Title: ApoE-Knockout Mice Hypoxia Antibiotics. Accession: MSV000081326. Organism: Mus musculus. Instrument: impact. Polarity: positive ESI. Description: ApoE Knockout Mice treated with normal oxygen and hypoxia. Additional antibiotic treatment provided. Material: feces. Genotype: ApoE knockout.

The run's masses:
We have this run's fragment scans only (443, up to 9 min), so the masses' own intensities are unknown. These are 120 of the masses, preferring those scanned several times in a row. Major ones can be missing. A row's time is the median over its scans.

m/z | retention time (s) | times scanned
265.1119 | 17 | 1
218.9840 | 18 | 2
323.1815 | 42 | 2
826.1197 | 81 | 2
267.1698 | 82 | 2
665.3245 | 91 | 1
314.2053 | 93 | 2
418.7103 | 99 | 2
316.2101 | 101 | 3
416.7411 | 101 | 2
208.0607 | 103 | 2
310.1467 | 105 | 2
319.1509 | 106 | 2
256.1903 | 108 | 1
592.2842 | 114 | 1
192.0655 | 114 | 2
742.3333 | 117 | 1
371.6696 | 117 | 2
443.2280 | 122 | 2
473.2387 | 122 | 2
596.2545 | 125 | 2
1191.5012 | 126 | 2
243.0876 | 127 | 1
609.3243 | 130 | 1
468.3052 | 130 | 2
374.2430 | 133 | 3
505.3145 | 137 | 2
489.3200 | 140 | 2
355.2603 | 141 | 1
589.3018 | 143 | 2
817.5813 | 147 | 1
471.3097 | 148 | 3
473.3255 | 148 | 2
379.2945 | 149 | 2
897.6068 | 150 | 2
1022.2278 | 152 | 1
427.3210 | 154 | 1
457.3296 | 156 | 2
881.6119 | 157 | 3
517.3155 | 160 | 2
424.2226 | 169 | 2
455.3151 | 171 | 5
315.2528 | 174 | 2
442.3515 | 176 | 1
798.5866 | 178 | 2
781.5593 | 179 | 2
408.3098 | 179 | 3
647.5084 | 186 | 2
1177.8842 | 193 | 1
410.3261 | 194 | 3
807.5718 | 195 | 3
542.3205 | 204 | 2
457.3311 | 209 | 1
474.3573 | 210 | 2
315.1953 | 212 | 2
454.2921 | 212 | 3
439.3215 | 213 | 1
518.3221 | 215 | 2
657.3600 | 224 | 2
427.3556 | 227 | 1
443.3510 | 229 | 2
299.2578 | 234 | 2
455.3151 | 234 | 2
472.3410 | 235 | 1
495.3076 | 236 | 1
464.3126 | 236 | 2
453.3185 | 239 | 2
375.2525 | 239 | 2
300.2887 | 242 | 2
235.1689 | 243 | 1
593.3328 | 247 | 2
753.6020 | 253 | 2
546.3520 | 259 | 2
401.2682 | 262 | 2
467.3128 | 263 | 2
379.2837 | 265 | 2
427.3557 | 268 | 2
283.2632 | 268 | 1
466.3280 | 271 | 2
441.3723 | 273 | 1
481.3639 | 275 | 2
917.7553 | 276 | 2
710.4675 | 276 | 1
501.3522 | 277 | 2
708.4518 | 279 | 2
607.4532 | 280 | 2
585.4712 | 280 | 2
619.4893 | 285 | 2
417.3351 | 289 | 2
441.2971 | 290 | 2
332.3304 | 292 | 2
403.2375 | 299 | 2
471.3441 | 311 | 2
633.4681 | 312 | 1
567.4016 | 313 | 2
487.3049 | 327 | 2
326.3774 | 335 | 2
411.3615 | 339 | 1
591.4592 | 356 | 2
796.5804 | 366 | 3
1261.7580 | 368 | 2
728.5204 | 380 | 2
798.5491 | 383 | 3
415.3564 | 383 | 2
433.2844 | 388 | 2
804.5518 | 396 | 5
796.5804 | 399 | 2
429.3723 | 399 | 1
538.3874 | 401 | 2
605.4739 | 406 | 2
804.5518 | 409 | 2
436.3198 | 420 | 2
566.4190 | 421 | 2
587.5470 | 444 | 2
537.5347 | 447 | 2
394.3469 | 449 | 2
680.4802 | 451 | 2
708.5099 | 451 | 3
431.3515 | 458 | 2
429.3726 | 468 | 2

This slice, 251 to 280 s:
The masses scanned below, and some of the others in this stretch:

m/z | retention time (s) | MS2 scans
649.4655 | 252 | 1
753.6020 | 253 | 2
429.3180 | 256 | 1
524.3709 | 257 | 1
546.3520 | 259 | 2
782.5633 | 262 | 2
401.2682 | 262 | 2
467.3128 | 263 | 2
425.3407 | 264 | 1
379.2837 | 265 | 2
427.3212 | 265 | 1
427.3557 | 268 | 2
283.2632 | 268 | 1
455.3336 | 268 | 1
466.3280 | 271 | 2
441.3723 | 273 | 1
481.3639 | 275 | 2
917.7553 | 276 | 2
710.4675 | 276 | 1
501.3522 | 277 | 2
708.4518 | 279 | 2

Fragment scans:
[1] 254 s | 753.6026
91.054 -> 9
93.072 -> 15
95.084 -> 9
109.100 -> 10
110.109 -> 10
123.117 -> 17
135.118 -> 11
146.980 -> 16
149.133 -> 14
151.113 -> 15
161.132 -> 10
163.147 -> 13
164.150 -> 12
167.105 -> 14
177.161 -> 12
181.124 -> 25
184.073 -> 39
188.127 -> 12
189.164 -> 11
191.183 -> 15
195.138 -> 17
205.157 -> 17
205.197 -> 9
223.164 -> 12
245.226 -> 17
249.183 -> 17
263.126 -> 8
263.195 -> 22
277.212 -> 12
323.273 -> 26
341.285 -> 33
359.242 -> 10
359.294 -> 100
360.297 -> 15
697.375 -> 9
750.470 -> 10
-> By mass alone: 163.147 C12H19+, 161.132 C12H17+, 149.133 C11H17+, 123.117 C9H15+, 91.054 C7H7+.

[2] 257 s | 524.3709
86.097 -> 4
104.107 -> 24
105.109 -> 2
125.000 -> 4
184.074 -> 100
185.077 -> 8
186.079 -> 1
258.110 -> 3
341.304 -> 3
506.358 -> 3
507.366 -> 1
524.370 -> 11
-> [M+H]+ of LPC 18:0, C26H54NO7P (rule-based lipid annotation).

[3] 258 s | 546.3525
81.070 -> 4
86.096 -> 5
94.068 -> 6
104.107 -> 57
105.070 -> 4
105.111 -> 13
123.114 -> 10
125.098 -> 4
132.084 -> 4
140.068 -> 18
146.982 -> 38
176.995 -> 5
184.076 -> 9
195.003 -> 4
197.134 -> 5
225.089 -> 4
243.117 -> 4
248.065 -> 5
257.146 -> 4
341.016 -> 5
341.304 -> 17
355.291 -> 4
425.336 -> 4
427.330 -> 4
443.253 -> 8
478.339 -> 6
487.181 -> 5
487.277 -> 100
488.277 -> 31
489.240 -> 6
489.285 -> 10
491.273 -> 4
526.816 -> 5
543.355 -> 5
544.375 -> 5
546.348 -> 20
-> Comes out with scan 2, and the two masses fit one molecule, C26H54NO7P, as [M+H]+ there and [M+Na]+ here. A weak lead: LPC 18:0, C26H54NO7P, [M+Na]+. (p = 0.51)

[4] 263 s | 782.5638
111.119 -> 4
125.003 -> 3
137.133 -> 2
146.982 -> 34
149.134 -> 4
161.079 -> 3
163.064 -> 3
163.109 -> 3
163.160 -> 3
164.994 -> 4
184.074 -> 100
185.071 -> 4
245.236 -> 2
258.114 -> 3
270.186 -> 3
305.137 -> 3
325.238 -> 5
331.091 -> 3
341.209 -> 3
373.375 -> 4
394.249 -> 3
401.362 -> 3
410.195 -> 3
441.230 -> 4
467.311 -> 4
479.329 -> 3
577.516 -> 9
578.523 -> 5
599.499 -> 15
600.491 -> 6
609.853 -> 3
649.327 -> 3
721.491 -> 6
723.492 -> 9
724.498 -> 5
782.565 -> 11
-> Ion formula C42H82NNaO8P+; adduct and structure open. (p = 0.97) Likely class: Glycerophospholipids.

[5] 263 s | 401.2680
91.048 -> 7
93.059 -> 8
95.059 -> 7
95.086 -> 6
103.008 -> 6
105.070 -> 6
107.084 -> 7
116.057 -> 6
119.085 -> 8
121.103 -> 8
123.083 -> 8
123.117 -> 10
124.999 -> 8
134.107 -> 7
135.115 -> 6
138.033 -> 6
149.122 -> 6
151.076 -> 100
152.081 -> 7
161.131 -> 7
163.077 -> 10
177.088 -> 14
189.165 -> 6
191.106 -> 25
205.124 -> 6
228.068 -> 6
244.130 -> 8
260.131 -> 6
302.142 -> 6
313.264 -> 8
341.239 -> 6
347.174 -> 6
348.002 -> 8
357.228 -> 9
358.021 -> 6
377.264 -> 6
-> Best ion formula, uncertain: C25H37O4+. (p = 0.80).
Candidates for C25H36O4 [M+H]+, with the chance of each: 11'-carboxy-gamma-tocotrienol, CC(=CCCC1(C)CCc2cc(O)c(C)c(C)c2O1)CCC=C(C)CCC(=O)O 34%; CCOC(=O)C(=CCCC(C)=CCc1cc(OC)ccc1OC)CCC=C(C)C 4%; something else 62%

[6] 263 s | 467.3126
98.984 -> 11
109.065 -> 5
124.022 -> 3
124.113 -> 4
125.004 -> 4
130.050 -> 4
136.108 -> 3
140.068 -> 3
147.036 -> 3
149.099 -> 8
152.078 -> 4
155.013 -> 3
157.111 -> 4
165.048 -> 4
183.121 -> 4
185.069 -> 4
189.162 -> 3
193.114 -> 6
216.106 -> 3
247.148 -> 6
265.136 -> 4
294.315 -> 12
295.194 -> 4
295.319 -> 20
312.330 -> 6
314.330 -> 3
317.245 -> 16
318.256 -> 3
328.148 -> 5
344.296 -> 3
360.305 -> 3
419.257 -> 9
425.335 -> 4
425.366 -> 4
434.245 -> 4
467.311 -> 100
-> Best ion formula, uncertain: C28H44NaO4+. This ion alone may not settle the call.

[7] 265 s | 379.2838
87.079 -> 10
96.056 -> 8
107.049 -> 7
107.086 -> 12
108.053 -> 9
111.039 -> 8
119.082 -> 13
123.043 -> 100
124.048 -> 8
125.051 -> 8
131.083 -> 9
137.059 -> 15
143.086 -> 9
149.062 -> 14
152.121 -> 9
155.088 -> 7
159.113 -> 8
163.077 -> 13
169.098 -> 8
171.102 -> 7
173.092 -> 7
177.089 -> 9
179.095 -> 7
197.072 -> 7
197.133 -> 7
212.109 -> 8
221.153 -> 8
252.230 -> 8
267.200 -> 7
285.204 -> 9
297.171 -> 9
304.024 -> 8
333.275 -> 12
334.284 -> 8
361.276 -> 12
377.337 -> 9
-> Ion formula C23H39O4+; adduct and structure open. (p = 0.95)

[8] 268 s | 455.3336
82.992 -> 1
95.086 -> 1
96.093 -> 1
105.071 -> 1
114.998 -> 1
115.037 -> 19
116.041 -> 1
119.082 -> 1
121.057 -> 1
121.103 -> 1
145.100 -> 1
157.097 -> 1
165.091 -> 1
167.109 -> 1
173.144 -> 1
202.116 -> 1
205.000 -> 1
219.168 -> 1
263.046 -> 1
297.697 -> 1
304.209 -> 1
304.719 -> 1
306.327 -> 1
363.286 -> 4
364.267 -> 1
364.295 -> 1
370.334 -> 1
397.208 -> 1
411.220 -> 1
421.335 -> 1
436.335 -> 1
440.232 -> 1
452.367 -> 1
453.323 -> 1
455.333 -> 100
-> Best ion formula, uncertain: C24H48NaO6+. A better scan would help confirm this. (p = 0.79)

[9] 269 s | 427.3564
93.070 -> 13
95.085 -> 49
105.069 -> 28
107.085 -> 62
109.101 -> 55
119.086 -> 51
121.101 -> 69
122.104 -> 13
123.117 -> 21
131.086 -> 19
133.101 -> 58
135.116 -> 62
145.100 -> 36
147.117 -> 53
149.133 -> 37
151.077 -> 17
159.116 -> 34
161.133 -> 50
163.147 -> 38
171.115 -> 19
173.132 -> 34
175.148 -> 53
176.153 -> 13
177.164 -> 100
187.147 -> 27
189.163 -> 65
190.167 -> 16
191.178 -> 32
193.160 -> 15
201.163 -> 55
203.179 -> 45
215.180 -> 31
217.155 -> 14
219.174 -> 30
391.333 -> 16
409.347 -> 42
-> Ion formula C29H47O2+; adduct and structure open. (p = 1.00)

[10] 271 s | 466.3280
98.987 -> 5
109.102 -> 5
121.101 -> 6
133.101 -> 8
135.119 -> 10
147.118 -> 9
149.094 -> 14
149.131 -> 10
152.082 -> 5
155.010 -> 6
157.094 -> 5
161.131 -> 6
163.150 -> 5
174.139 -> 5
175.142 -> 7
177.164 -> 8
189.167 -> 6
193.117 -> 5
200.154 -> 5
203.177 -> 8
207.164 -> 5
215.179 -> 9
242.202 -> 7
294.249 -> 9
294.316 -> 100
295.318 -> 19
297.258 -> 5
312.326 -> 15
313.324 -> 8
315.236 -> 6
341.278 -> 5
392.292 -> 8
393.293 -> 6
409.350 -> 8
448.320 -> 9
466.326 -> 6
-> Probably LPE O-18:1, C23H48NO6P, as [M+H]+. (p = 0.76)

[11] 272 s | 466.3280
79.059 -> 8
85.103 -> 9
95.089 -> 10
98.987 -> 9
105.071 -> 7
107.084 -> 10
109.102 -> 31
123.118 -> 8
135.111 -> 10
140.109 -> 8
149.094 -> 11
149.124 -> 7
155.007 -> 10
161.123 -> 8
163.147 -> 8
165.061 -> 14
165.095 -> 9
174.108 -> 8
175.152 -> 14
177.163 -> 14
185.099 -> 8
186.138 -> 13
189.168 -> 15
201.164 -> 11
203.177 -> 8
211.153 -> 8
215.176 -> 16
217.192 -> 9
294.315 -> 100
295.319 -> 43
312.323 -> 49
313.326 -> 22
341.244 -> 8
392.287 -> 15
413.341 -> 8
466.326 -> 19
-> Probably LPE O-18:1, C23H48NO6P, as [M+H]+.

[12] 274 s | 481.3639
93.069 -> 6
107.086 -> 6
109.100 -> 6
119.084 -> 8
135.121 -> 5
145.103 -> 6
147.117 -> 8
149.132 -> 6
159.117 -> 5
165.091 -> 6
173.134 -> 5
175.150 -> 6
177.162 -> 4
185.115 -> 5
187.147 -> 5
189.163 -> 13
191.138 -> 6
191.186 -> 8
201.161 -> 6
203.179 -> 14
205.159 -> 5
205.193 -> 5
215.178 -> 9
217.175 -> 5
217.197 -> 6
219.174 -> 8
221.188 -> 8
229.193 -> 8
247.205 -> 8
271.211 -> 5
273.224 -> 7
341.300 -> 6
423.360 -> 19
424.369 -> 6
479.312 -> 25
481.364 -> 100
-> Likely formula C30H50O3 ([M+Na]+, ion C30H50NaO3+). A better scan would help confirm this. (p = 0.84)

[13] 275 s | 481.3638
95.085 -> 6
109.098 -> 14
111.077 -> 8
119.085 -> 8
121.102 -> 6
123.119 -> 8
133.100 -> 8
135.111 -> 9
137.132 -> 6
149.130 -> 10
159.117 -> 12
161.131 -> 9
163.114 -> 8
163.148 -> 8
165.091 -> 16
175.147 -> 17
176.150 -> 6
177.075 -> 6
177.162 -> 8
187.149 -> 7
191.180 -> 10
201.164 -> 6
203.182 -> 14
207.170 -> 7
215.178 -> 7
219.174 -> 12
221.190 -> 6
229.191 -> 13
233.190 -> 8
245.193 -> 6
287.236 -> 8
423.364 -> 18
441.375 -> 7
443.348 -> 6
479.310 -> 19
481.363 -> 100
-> Likely formula C30H50O3 ([M+Na]+, ion C30H50NaO3+). A better scan would help confirm this. (p = 0.82)

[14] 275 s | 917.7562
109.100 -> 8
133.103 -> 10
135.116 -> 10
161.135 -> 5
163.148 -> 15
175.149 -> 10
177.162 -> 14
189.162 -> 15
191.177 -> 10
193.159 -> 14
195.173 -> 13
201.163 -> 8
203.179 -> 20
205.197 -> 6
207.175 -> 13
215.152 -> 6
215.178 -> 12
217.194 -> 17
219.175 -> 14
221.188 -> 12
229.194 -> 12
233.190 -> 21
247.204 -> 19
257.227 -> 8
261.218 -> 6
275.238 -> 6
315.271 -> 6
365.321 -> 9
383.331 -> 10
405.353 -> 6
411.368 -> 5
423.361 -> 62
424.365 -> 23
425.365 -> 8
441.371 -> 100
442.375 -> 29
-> Ion formula C60H101O6+; adduct and structure open. (p = 0.97) Likely class: Prenol lipids.

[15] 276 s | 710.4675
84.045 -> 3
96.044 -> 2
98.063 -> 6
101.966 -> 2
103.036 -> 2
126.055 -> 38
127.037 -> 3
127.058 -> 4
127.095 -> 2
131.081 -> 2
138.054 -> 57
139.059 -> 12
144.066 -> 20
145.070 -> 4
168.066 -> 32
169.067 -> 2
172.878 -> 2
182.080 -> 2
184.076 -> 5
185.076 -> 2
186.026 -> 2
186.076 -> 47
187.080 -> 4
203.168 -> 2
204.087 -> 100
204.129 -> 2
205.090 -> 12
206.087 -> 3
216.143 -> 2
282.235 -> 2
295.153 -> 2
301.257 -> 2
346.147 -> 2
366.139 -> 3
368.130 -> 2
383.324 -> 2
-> By mass alone: 168.066 C8H10NO3+, 126.055 C6H8NO2+.

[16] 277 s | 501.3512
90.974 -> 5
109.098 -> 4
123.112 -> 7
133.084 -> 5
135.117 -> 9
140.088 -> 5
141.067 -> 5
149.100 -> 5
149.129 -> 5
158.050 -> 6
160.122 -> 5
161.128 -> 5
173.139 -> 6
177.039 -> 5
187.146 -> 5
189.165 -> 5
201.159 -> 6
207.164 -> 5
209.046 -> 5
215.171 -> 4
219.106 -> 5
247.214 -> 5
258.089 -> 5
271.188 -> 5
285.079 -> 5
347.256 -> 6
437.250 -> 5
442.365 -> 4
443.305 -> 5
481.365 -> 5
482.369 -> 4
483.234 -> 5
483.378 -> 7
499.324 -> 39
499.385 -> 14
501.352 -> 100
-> By mass alone: 173.139 C7H17N4O+, 135.117 C10H15+.

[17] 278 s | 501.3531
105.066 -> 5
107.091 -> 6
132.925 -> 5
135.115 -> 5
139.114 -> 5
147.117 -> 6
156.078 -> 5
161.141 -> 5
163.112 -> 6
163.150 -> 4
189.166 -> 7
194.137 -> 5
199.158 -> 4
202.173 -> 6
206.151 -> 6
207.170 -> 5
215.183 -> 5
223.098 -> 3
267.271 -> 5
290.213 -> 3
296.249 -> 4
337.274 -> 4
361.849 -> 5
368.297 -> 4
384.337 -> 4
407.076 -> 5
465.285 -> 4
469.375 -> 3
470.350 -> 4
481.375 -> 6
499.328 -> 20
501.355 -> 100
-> Best ion formula, uncertain: C29H50NaO5+. This ion alone may not settle the call.

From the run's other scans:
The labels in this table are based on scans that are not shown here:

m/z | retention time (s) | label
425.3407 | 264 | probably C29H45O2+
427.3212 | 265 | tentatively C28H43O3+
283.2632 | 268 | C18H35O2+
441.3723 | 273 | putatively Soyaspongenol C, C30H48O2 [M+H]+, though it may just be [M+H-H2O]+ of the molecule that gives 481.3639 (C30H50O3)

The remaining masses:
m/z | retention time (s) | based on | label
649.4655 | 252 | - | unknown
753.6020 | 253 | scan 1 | unknown
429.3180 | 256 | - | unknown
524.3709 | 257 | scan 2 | LPC 18:0, C26H54NO7P [M+H]+
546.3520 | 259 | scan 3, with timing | probably [M+Na]+ of the molecule that gives 524.3709 (LPC 18:0)
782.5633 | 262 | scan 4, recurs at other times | C42H82NNaO8P+ (perhaps background, or a peak's tail)
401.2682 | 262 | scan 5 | tentatively C25H37O4+
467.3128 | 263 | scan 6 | tentatively C28H44NaO4+
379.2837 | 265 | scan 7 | C23H39O4+
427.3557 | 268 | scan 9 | C29H47O2+
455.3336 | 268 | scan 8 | tentatively C24H48NaO6+
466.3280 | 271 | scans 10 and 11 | likely LPE O-18:1, C23H48NO6P [M+H]+
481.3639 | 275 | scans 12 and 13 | probably C30H50O3 [M+Na]+
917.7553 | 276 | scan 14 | C60H101O6+
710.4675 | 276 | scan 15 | unknown
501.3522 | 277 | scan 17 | tentatively C29H50NaO5+
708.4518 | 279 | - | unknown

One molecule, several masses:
- At 257 s, 2 masses probably come from one molecule, LPC 18:0 (C26H54NO7P): 524.3709 [M+H]+ and 546.3520 [M+Na]+.